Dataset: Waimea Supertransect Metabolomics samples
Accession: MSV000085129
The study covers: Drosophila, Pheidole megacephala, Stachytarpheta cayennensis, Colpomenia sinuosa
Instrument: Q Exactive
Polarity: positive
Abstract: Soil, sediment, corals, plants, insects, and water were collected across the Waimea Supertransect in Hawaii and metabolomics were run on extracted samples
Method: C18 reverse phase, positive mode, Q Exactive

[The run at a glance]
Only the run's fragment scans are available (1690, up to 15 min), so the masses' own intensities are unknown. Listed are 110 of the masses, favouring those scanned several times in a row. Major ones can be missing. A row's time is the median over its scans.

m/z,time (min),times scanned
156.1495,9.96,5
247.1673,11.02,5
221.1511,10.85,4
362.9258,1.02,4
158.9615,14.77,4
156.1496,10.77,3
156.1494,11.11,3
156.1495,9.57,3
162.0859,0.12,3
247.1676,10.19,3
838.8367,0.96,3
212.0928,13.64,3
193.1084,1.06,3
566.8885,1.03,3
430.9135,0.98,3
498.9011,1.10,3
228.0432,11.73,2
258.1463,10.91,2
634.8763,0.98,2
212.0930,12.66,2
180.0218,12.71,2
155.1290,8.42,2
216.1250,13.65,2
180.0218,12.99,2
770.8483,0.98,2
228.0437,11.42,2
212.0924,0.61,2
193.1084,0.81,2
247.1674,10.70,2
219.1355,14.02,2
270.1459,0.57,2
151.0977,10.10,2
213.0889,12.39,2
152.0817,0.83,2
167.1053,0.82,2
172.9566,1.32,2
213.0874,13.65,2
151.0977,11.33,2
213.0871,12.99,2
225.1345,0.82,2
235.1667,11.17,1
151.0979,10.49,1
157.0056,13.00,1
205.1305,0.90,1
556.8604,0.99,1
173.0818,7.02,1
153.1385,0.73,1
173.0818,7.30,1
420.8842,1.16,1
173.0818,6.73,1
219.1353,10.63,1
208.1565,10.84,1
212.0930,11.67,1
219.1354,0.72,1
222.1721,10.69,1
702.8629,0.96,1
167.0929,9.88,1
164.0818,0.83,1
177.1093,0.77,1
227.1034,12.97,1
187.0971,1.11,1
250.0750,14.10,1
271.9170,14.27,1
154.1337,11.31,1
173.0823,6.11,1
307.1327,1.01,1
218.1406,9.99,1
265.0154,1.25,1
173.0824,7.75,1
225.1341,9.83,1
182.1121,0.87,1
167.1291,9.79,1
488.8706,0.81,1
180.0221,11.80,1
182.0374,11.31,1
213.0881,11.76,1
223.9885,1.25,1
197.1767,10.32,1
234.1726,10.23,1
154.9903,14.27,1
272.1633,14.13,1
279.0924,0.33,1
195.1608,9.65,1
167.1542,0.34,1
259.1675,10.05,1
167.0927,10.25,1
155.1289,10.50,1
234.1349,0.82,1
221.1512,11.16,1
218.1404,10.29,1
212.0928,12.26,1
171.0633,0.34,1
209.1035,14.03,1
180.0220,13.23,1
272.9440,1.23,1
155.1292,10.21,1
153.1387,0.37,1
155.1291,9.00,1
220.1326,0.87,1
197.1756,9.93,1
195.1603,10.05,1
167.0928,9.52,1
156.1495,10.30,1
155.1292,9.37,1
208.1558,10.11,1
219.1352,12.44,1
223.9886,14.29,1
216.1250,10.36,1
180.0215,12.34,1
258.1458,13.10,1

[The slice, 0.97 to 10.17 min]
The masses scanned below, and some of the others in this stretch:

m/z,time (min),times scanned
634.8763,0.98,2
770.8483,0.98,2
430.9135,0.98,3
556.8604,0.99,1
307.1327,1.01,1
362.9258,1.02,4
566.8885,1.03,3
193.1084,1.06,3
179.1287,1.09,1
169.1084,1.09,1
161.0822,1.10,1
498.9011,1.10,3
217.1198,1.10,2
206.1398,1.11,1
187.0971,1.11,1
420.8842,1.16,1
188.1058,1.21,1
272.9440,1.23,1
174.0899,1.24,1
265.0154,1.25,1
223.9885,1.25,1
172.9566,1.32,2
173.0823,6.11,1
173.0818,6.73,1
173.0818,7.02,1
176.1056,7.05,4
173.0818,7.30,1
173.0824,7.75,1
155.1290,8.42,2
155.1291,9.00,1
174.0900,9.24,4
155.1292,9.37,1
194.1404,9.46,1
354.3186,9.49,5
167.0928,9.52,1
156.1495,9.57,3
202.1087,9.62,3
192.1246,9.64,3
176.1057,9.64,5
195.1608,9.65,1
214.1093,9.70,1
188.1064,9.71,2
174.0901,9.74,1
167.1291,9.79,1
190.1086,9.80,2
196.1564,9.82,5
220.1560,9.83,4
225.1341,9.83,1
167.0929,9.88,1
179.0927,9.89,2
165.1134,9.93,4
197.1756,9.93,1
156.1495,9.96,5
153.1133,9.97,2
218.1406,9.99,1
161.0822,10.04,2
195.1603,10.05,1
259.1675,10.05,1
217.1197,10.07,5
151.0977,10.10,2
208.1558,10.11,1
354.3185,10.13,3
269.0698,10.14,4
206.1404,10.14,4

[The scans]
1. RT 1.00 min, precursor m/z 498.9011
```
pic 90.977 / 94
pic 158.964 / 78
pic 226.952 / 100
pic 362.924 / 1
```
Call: Likely salt cluster ion. Estimated probability 0.96.

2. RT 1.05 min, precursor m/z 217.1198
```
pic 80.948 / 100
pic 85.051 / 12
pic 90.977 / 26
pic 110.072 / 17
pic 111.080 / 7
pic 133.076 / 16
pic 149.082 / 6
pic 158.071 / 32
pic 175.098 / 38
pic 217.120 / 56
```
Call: Ion formula probably C9H17N2O4+. This ion alone may not settle the call. Much of the strong signal is not assigned to this ion.

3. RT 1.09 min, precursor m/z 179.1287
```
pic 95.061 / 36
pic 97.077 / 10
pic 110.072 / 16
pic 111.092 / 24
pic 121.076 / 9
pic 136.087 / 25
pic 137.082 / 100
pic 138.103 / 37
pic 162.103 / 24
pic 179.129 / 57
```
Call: Losses from the precursor: NH3 to 162.103. Small ions: 138.103 C7H12N3+, 121.076 C7H9N2+, 111.092 C6H11N2+, 110.072 C5H8N3+, 97.077 C5H9N2+, 95.061 C5H7N2+. Commonly read as 110.072 (histidine immonium), though other structures fit.

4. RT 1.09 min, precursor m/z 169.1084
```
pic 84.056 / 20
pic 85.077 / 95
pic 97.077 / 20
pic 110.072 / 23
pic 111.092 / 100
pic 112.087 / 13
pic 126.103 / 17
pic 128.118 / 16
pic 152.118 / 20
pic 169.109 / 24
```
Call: Losses from the precursor: HNCO to 126.103. Small ions: 126.103 C6H12N3+, 112.087 C5H10N3+, 111.092 C6H11N2+, 110.072 C5H8N3+, 97.077 C5H9N2+, 85.077 C4H9N2+, 84.056 C3H6N3+. Commonly read as 110.072 (histidine immonium), though other structures fit.

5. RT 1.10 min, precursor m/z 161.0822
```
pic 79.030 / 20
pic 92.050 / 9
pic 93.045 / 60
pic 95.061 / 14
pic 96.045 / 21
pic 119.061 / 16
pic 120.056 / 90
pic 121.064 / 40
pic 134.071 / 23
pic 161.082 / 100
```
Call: Small ions: 119.061 C7H7N2+, 96.045 C5H6NO+, 95.061 C5H7N2+, 93.045 C5H5N2+, 92.050 C6H6N+, 79.030 C4H3N2+.

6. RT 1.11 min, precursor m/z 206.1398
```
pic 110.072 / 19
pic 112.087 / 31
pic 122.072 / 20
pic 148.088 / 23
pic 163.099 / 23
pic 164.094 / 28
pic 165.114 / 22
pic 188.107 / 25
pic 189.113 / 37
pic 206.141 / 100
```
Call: Losses from the precursor: NH3 to 189.113. Small ions: 165.114 C8H13N4+, 164.094 C7H10N5+, 163.099 C8H11N4+, 148.088 C8H10N3+, 112.087 C5H10N3+, 110.072 C5H8N3+. Commonly read as 110.072 (histidine immonium), though other structures fit.

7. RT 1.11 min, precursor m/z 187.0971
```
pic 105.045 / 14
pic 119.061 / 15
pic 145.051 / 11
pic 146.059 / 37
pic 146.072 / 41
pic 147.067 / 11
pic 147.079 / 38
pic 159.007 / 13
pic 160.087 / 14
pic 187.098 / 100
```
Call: Small ions: 160.087 C9H10N3+, 147.067 C7H7N4+, 146.072 C8H8N3+, 145.051 C7H5N4+, 119.061 C7H7N2+, 105.045 C6H5N2+.

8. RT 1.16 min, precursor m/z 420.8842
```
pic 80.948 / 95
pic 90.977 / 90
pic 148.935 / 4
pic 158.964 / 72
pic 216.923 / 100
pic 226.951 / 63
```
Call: Likely inorganic or metal-containing ion. Estimated probability 0.80.

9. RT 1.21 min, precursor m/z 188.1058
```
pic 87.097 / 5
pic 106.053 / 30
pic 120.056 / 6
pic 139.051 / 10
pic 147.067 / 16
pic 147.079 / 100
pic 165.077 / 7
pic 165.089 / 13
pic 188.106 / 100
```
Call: Small ions: 147.067 C7H7N4+.

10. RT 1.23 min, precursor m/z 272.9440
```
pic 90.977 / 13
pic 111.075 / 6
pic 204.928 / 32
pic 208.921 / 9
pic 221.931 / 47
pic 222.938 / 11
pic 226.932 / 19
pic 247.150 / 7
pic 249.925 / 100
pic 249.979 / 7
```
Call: Likely inorganic or metal-containing ion. Estimated probability 0.80.

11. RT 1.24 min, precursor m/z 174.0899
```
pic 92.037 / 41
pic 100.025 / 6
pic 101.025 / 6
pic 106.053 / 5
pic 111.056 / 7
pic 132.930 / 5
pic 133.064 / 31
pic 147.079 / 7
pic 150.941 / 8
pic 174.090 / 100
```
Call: Losses from the precursor: HCN to 147.079.

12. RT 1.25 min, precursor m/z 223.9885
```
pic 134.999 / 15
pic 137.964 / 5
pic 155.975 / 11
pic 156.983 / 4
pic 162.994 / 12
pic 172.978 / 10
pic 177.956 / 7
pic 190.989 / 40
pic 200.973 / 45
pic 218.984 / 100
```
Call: Likely inorganic or metal-containing ion. Estimated probability 0.80.

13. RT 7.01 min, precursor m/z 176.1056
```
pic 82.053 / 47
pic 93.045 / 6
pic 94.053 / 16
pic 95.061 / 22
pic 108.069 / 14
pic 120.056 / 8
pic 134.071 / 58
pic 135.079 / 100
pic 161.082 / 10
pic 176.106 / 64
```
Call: Ion formula C9H15NNaO+; adduct and structure open. This ion alone may not settle the call. Estimated probability 0.93.
Peak assignments:
176.106: C9H15NNaO+ (precursor)
135.079: C7H12NaO+ loss of C2H3N

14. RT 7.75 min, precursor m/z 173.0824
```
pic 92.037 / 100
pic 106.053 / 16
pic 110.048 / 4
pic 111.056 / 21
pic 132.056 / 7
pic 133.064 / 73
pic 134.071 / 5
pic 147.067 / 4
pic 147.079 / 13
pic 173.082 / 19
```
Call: Small ions: 132.056 C7H6N3+.

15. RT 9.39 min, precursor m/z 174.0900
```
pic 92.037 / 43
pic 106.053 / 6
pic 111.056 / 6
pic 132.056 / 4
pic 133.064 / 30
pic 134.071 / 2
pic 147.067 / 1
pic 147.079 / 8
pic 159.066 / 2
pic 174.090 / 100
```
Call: Losses from the precursor: HCN to 147.079. Small ions: 132.056 C7H6N3+.

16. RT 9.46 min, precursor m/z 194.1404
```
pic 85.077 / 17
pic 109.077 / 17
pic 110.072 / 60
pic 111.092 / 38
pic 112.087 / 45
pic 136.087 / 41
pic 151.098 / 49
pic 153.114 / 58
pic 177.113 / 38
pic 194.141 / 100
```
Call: Ion formula C9H16N5+; adduct and structure open. Estimated probability 1.00.
Peak assignments:
194.141: C9H16N5+ (precursor)
153.114: C7H13N4+ loss of C2H3N
151.098: C7H11N4+ loss of C2H5N
112.087: C5H10N3+ loss of C4H6N2
111.092: C6H11N2+ loss of C3H5N3
110.072: C5H8N3+ loss of C4H8N2
109.077: C6H9N2+ loss of C3H7N3
85.077: C4H9N2+

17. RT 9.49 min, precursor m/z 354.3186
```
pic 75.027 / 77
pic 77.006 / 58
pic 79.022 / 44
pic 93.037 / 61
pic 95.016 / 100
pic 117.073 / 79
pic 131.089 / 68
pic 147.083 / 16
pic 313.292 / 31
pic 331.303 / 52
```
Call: Unknown.

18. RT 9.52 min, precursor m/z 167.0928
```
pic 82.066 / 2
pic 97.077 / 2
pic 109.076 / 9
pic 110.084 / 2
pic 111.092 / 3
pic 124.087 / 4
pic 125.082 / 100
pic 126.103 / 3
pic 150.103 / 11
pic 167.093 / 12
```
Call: Losses from the precursor: C2H2O to 125.082. Small ions: 125.082 C5H9N4+, 109.076 C6H9N2+.

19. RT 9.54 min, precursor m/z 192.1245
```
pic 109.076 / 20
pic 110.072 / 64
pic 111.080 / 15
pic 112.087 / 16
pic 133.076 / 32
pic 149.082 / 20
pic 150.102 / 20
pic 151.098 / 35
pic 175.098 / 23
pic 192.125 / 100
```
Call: Losses from the precursor: NH3 to 175.098. Small ions: 151.098 C7H11N4+, 149.082 C7H9N4+, 133.076 C8H9N2+, 112.087 C5H10N3+, 110.072 C5H8N3+, 109.076 C6H9N2+. Commonly read as 110.072 (histidine immonium), though other structures fit.

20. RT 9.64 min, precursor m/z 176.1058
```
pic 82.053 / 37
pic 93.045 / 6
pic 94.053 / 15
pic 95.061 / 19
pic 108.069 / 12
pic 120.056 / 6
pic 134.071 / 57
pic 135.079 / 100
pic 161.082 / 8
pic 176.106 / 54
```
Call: No annotation.

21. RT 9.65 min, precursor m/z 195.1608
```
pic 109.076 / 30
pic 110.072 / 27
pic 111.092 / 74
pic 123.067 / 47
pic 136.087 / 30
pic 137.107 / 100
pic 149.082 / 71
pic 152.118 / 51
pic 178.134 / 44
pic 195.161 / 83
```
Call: Likely formula C10H18N4 ([M+H]+, ion C10H19N4+). Estimated probability 0.79.
Peak assignments:
195.161: C10H19N4+ (precursor)
178.134: C10H16N3+ loss of NH3
152.118: C8H14N3+ loss of C2H5N
137.107: C8H13N2+ loss of C2H6N2
123.067: C5H7N4+ loss of C5H12
111.092: C6H11N2+ loss of C4H8N2
110.072: C5H8N3+ loss of C5H11N
109.076: C6H9N2+ loss of C4H10N2

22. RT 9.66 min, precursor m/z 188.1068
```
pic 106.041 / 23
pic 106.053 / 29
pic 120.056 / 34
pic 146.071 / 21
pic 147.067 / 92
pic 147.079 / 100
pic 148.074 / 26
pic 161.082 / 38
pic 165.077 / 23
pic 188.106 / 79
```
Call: Small ions: 161.082 C8H9N4+, 147.067 C7H7N4+, 146.071 C8H8N3+.

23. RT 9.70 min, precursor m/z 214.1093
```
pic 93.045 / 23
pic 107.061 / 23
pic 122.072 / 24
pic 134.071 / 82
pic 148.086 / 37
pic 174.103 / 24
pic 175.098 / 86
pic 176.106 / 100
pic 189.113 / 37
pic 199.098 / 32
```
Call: Small ions: 107.061 C6H7N2+, 93.045 C5H5N2+.

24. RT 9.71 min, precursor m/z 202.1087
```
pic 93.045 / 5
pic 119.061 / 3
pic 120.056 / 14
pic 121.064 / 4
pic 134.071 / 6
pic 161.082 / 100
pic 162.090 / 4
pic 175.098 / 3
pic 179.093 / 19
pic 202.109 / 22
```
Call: The ion is best explained as C9H16NO4+.
Peak assignments:
202.109: C9H16NO4+ (precursor)
161.082: C7H13O4+ loss of C2H3N

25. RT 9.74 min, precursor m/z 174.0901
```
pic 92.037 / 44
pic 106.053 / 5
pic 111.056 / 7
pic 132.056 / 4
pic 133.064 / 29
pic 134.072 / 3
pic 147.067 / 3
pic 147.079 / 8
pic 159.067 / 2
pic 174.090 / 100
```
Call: Losses from the precursor: HCN to 147.079. Small ions: 147.067 C7H7N4+, 132.056 C7H6N3+.

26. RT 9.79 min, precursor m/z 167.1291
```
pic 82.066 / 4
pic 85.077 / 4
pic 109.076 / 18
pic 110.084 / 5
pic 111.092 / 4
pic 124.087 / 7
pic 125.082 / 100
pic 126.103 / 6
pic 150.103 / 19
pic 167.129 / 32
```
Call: Losses from the precursor: NH3 to 150.103, C3H6 to 125.082. Small ions: 150.103 C8H12N3+, 126.103 C6H12N3+, 125.082 C5H9N4+, 109.076 C6H9N2+.

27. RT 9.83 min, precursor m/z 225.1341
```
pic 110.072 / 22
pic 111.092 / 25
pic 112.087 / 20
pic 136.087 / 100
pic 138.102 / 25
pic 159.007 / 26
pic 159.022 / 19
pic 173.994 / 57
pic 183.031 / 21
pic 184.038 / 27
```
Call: Small ions: 112.087 C5H10N3+, 111.092 C6H11N2+, 110.072 C5H8N3+. Commonly read as 110.072 (histidine immonium), though other structures fit.

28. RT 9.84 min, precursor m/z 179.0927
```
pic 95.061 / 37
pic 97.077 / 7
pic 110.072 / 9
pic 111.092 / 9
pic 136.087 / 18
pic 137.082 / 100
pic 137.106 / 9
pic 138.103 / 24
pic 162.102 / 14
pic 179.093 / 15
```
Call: Small ions: 111.092 C6H11N2+, 110.072 C5H8N3+, 97.077 C5H9N2+, 95.061 C5H7N2+.

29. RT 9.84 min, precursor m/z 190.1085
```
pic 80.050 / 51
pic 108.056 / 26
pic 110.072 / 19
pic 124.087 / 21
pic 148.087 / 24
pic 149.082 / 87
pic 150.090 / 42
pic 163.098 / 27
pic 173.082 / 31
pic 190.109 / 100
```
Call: Losses from the precursor: NH3 to 173.082, HCN to 163.098. Small ions: 173.082 C9H9N4+, 149.082 C7H9N4+, 110.072 C5H8N3+, 108.056 C5H6N3+. Commonly read as 110.072 (histidine immonium), though other structures fit.

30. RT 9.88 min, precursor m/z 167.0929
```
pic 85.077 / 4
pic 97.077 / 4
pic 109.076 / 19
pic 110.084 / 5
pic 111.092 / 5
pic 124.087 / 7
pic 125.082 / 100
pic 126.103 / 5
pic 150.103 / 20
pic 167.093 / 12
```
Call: Losses from the precursor: C2H2O to 125.082. Small ions: 125.082 C5H9N4+, 109.076 C6H9N2+.

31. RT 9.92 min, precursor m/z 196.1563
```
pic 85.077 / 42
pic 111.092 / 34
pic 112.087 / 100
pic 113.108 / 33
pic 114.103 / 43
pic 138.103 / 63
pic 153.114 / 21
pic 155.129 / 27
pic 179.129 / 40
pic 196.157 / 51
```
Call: Ion formula probably C9H18N5+. Estimated probability 0.73.
Peak assignments:
196.157: C9H18N5+ (precursor)
179.129: C9H15N4+ loss of NH3
155.129: C7H15N4+ loss of C2H3N
153.114: C7H13N4+ loss of C2H5N
138.103: C7H12N3+ loss of C2H6N2
114.103: C5H12N3+ loss of C4H6N2
113.108: C6H13N2+ loss of C3H5N3
112.087: C5H10N3+ loss of C4H8N2
111.092: C6H11N2+ loss of C3H7N3
85.077: C4H9N2+

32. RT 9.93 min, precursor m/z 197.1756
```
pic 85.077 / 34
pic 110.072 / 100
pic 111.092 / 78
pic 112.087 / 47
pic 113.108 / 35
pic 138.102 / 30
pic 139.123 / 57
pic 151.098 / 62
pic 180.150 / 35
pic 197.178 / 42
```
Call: Losses from the precursor: NH3 to 180.150, C3H9N to 138.102. Small ions: 139.123 C8H15N2+, 113.108 C6H13N2+, 112.087 C5H10N3+, 111.092 C6H11N2+, 110.072 C5H8N3+, 85.077 C4H9N2+. Commonly read as 110.072 (histidine immonium), though other structures fit.

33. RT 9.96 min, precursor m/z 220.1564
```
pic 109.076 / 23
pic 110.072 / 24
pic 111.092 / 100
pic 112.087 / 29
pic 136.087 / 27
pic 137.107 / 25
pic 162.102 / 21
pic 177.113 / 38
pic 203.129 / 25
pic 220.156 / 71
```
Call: Ion formula probably C11H18N5+. This ion alone may not settle the call. Estimated probability 0.87.
Peak assignments:
220.156: C11H18N5+ (precursor)
203.129: C11H15N4+ loss of NH3
162.102: C9H12N3+ loss of C2H6N2
137.107: C8H13N2+ loss of C3H5N3
112.087: C5H10N3+
111.092: C6H11N2+
110.072: C5H8N3+
109.076: C6H9N2+

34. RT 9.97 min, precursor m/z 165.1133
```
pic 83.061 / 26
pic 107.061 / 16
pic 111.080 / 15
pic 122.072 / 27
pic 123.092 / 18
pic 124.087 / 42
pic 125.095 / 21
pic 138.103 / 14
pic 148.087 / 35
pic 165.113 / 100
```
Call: Possibly a dimer of the ion at 83.061. Losses from the precursor: NH3 to 148.087, HCN to 138.103. Small ions: 138.103 C7H12N3+, 123.092 C7H11N2+, 107.061 C6H7N2+, 83.061 C4H7N2+.

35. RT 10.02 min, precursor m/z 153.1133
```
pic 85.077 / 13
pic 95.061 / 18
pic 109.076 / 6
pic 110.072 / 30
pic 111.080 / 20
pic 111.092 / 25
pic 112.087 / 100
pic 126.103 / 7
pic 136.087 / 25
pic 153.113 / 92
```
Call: Small ions: 126.103 C6H12N3+, 112.087 C5H10N3+, 111.092 C6H11N2+, 110.072 C5H8N3+, 109.076 C6H9N2+, 95.061 C5H7N2+, 85.077 C4H9N2+. Commonly read as 110.072 (histidine immonium), though other structures fit.

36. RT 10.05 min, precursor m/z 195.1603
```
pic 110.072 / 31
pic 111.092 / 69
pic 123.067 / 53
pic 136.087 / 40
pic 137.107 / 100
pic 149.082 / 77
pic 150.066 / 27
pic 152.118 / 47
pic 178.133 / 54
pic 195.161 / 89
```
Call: Likely formula C10H18N4 ([M+H]+, ion C10H19N4+). Estimated probability 0.79.
Peak assignments:
195.161: C10H19N4+ (precursor)
178.133: C10H16N3+ loss of NH3
152.118: C8H14N3+ loss of C2H5N
137.107: C8H13N2+ loss of C2H6N2
123.067: C5H7N4+ loss of C5H12
111.092: C6H11N2+ loss of C4H8N2
110.072: C5H8N3+ loss of C5H11N

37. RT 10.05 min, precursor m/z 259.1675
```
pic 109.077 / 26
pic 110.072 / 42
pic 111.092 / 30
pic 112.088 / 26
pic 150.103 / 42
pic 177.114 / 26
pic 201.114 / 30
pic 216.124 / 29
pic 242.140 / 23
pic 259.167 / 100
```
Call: Ion formula probably C13H19N6+. This ion alone may not settle the call. Estimated probability 0.85.
Peak assignments:
259.167: C13H19N6+ (precursor)
242.140: C13H16N5+ loss of NH3
216.124: C11H14N5+ loss of C2H5N
201.114: C11H13N4+ loss of C2H6N2
150.103: C8H12N3+
112.088: C5H10N3+
111.092: C6H11N2+
110.072: C5H8N3+
109.077: C6H9N2+

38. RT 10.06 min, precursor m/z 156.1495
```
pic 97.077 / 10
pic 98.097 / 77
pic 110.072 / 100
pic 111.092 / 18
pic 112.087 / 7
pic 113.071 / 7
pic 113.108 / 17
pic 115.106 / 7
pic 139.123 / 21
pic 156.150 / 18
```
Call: Likely formula C8H17N3 ([M+H]+, ion C8H18N3+). Estimated probability 0.82.
Peak assignments:
156.150: C8H18N3+ (precursor)
139.123: C8H15N2+ loss of NH3
113.108: C6H13N2+ loss of C2H5N
112.087: C5H10N3+ loss of C3H8
111.092: C6H11N2+ loss of C2H7N
98.097: C6H12N+ loss of C2H6N2
97.077: C5H9N2+ loss of C3H9N

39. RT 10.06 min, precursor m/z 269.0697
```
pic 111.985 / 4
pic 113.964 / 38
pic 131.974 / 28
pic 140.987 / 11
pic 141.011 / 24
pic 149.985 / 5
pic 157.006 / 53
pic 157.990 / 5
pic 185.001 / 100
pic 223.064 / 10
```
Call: Likely calcium adduct ion: CaC9H18O5Na+. Estimated probability 0.63.

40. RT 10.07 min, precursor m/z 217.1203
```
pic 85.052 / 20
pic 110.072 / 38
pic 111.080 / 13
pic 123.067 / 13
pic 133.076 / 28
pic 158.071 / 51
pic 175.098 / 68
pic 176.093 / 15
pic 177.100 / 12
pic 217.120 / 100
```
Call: Likely formula C10H12N6 ([M+H]+, ion C10H13N6+). Estimated probability 0.78.
Peak assignments:
217.120: C10H13N6+ (precursor)
176.093: C8H10N5+ loss of C2H3N
175.098: C9H11N4+ loss of CH2N2
158.071: C9H8N3+ loss of CH5N3
133.076: C8H9N2+ loss of C2H4N4
123.067: C5H7N4+ loss of C5H6N2
110.072: C5H8N3+

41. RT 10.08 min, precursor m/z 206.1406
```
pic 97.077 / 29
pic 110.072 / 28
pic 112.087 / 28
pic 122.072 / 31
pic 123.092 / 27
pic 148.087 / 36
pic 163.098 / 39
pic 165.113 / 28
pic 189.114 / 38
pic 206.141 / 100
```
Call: Ion formula probably C10H16N5+. This scan alone may not settle the call. Estimated probability 0.88.
Peak assignments:
206.141: C10H16N5+ (precursor)
189.114: C10H13N4+ loss of NH3
165.113: C8H13N4+ loss of C2H3N
163.098: C8H11N4+ loss of C2H5N
148.087: C8H10N3+ loss of C2H6N2
123.092: C7H11N2+ loss of C3H5N3
112.087: C5H10N3+ loss of C5H6N2
110.072: C5H8N3+ loss of C5H8N2
97.077: C5H9N2+

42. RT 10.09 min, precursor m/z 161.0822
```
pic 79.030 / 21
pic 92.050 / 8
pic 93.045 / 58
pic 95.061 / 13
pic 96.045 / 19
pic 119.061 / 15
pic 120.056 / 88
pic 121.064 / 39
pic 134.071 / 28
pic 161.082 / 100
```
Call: Small ions: 119.061 C7H7N2+, 96.045 C5H6NO+, 95.061 C5H7N2+, 93.045 C5H5N2+, 92.050 C6H6N+, 79.030 C4H3N2+.

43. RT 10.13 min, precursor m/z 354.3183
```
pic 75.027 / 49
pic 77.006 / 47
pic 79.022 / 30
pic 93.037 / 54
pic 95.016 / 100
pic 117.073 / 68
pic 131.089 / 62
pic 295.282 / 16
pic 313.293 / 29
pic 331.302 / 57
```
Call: Unknown.

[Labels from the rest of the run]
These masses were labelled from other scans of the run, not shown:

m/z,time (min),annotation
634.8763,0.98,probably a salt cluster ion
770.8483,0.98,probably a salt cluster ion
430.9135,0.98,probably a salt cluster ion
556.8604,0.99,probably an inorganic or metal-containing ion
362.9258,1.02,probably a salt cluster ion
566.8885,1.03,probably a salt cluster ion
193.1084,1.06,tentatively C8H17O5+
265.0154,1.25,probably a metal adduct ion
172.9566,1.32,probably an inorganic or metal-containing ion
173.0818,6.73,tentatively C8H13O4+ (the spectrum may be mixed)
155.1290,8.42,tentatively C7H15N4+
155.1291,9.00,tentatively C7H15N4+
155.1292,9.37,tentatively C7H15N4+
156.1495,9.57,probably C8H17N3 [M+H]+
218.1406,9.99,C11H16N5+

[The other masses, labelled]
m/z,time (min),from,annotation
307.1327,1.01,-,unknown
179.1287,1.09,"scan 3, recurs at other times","unknown (perhaps background, or a peak's tail)"
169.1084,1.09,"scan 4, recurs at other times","unknown (perhaps background, or a peak's tail)"
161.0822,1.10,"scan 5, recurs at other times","unknown (perhaps background, or a peak's tail)"
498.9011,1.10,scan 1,probably a salt cluster ion
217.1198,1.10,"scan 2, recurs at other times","tentatively C9H17N2O4+ (the spectrum may be mixed) (perhaps background, or a peak's tail)"
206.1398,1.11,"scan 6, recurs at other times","unknown (perhaps background, or a peak's tail)"
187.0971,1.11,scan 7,unknown
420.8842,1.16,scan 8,probably an inorganic or metal-containing ion
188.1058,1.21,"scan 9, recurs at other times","unknown (perhaps background, or a peak's tail)"
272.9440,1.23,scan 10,probably an inorganic or metal-containing ion
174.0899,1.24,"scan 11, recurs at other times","unknown (perhaps background, or a peak's tail)"
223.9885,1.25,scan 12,probably an inorganic or metal-containing ion
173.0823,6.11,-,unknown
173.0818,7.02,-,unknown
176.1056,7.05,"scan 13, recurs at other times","probably C9H15NNaO+ (perhaps background, or a peak's tail)"
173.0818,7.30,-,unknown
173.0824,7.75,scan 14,unknown
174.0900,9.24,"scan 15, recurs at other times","unknown (perhaps background, or a peak's tail)"
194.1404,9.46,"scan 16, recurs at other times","C9H16N5+ (perhaps background, or a peak's tail)"
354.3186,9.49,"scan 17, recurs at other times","unknown (perhaps background, or a peak's tail)"
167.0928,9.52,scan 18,unknown
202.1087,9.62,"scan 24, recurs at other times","C9H16NO4+ (perhaps background, or a peak's tail)"
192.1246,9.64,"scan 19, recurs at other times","unknown (perhaps background, or a peak's tail)"
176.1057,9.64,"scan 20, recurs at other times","unknown (perhaps background, or a peak's tail)"
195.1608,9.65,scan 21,probably C10H18N4 [M+H]+
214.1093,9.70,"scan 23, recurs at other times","unknown (perhaps background, or a peak's tail)"
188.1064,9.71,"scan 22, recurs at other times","unknown (perhaps background, or a peak's tail)"
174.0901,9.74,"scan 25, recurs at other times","unknown (perhaps background, or a peak's tail)"
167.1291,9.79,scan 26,unknown
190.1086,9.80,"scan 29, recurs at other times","unknown (perhaps background, or a peak's tail)"
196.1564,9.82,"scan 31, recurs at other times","tentatively C9H18N5+ (perhaps background, or a peak's tail)"
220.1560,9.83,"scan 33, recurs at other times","tentatively C11H18N5+ (perhaps background, or a peak's tail)"
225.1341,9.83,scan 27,unknown
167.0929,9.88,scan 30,unknown
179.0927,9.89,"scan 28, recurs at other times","unknown (perhaps background, or a peak's tail)"
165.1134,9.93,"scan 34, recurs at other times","unknown (perhaps background, or a peak's tail)"
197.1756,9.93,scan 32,unknown
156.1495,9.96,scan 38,probably C8H17N3 [M+H]+
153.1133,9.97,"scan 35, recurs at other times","unknown (perhaps background, or a peak's tail)"
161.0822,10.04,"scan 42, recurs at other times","unknown (perhaps background, or a peak's tail)"
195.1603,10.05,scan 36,probably C10H18N4 [M+H]+
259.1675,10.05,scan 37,tentatively C13H19N6+
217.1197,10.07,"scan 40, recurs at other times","probably C10H12N6 [M+H]+ (perhaps background, or a peak's tail)"
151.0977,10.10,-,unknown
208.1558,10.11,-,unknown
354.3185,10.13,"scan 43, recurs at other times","unknown (perhaps background, or a peak's tail)"
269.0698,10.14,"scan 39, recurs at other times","probably a calcium adduct ion (perhaps background, or a peak's tail)"
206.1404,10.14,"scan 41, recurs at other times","tentatively C10H16N5+ (perhaps background, or a peak's tail)"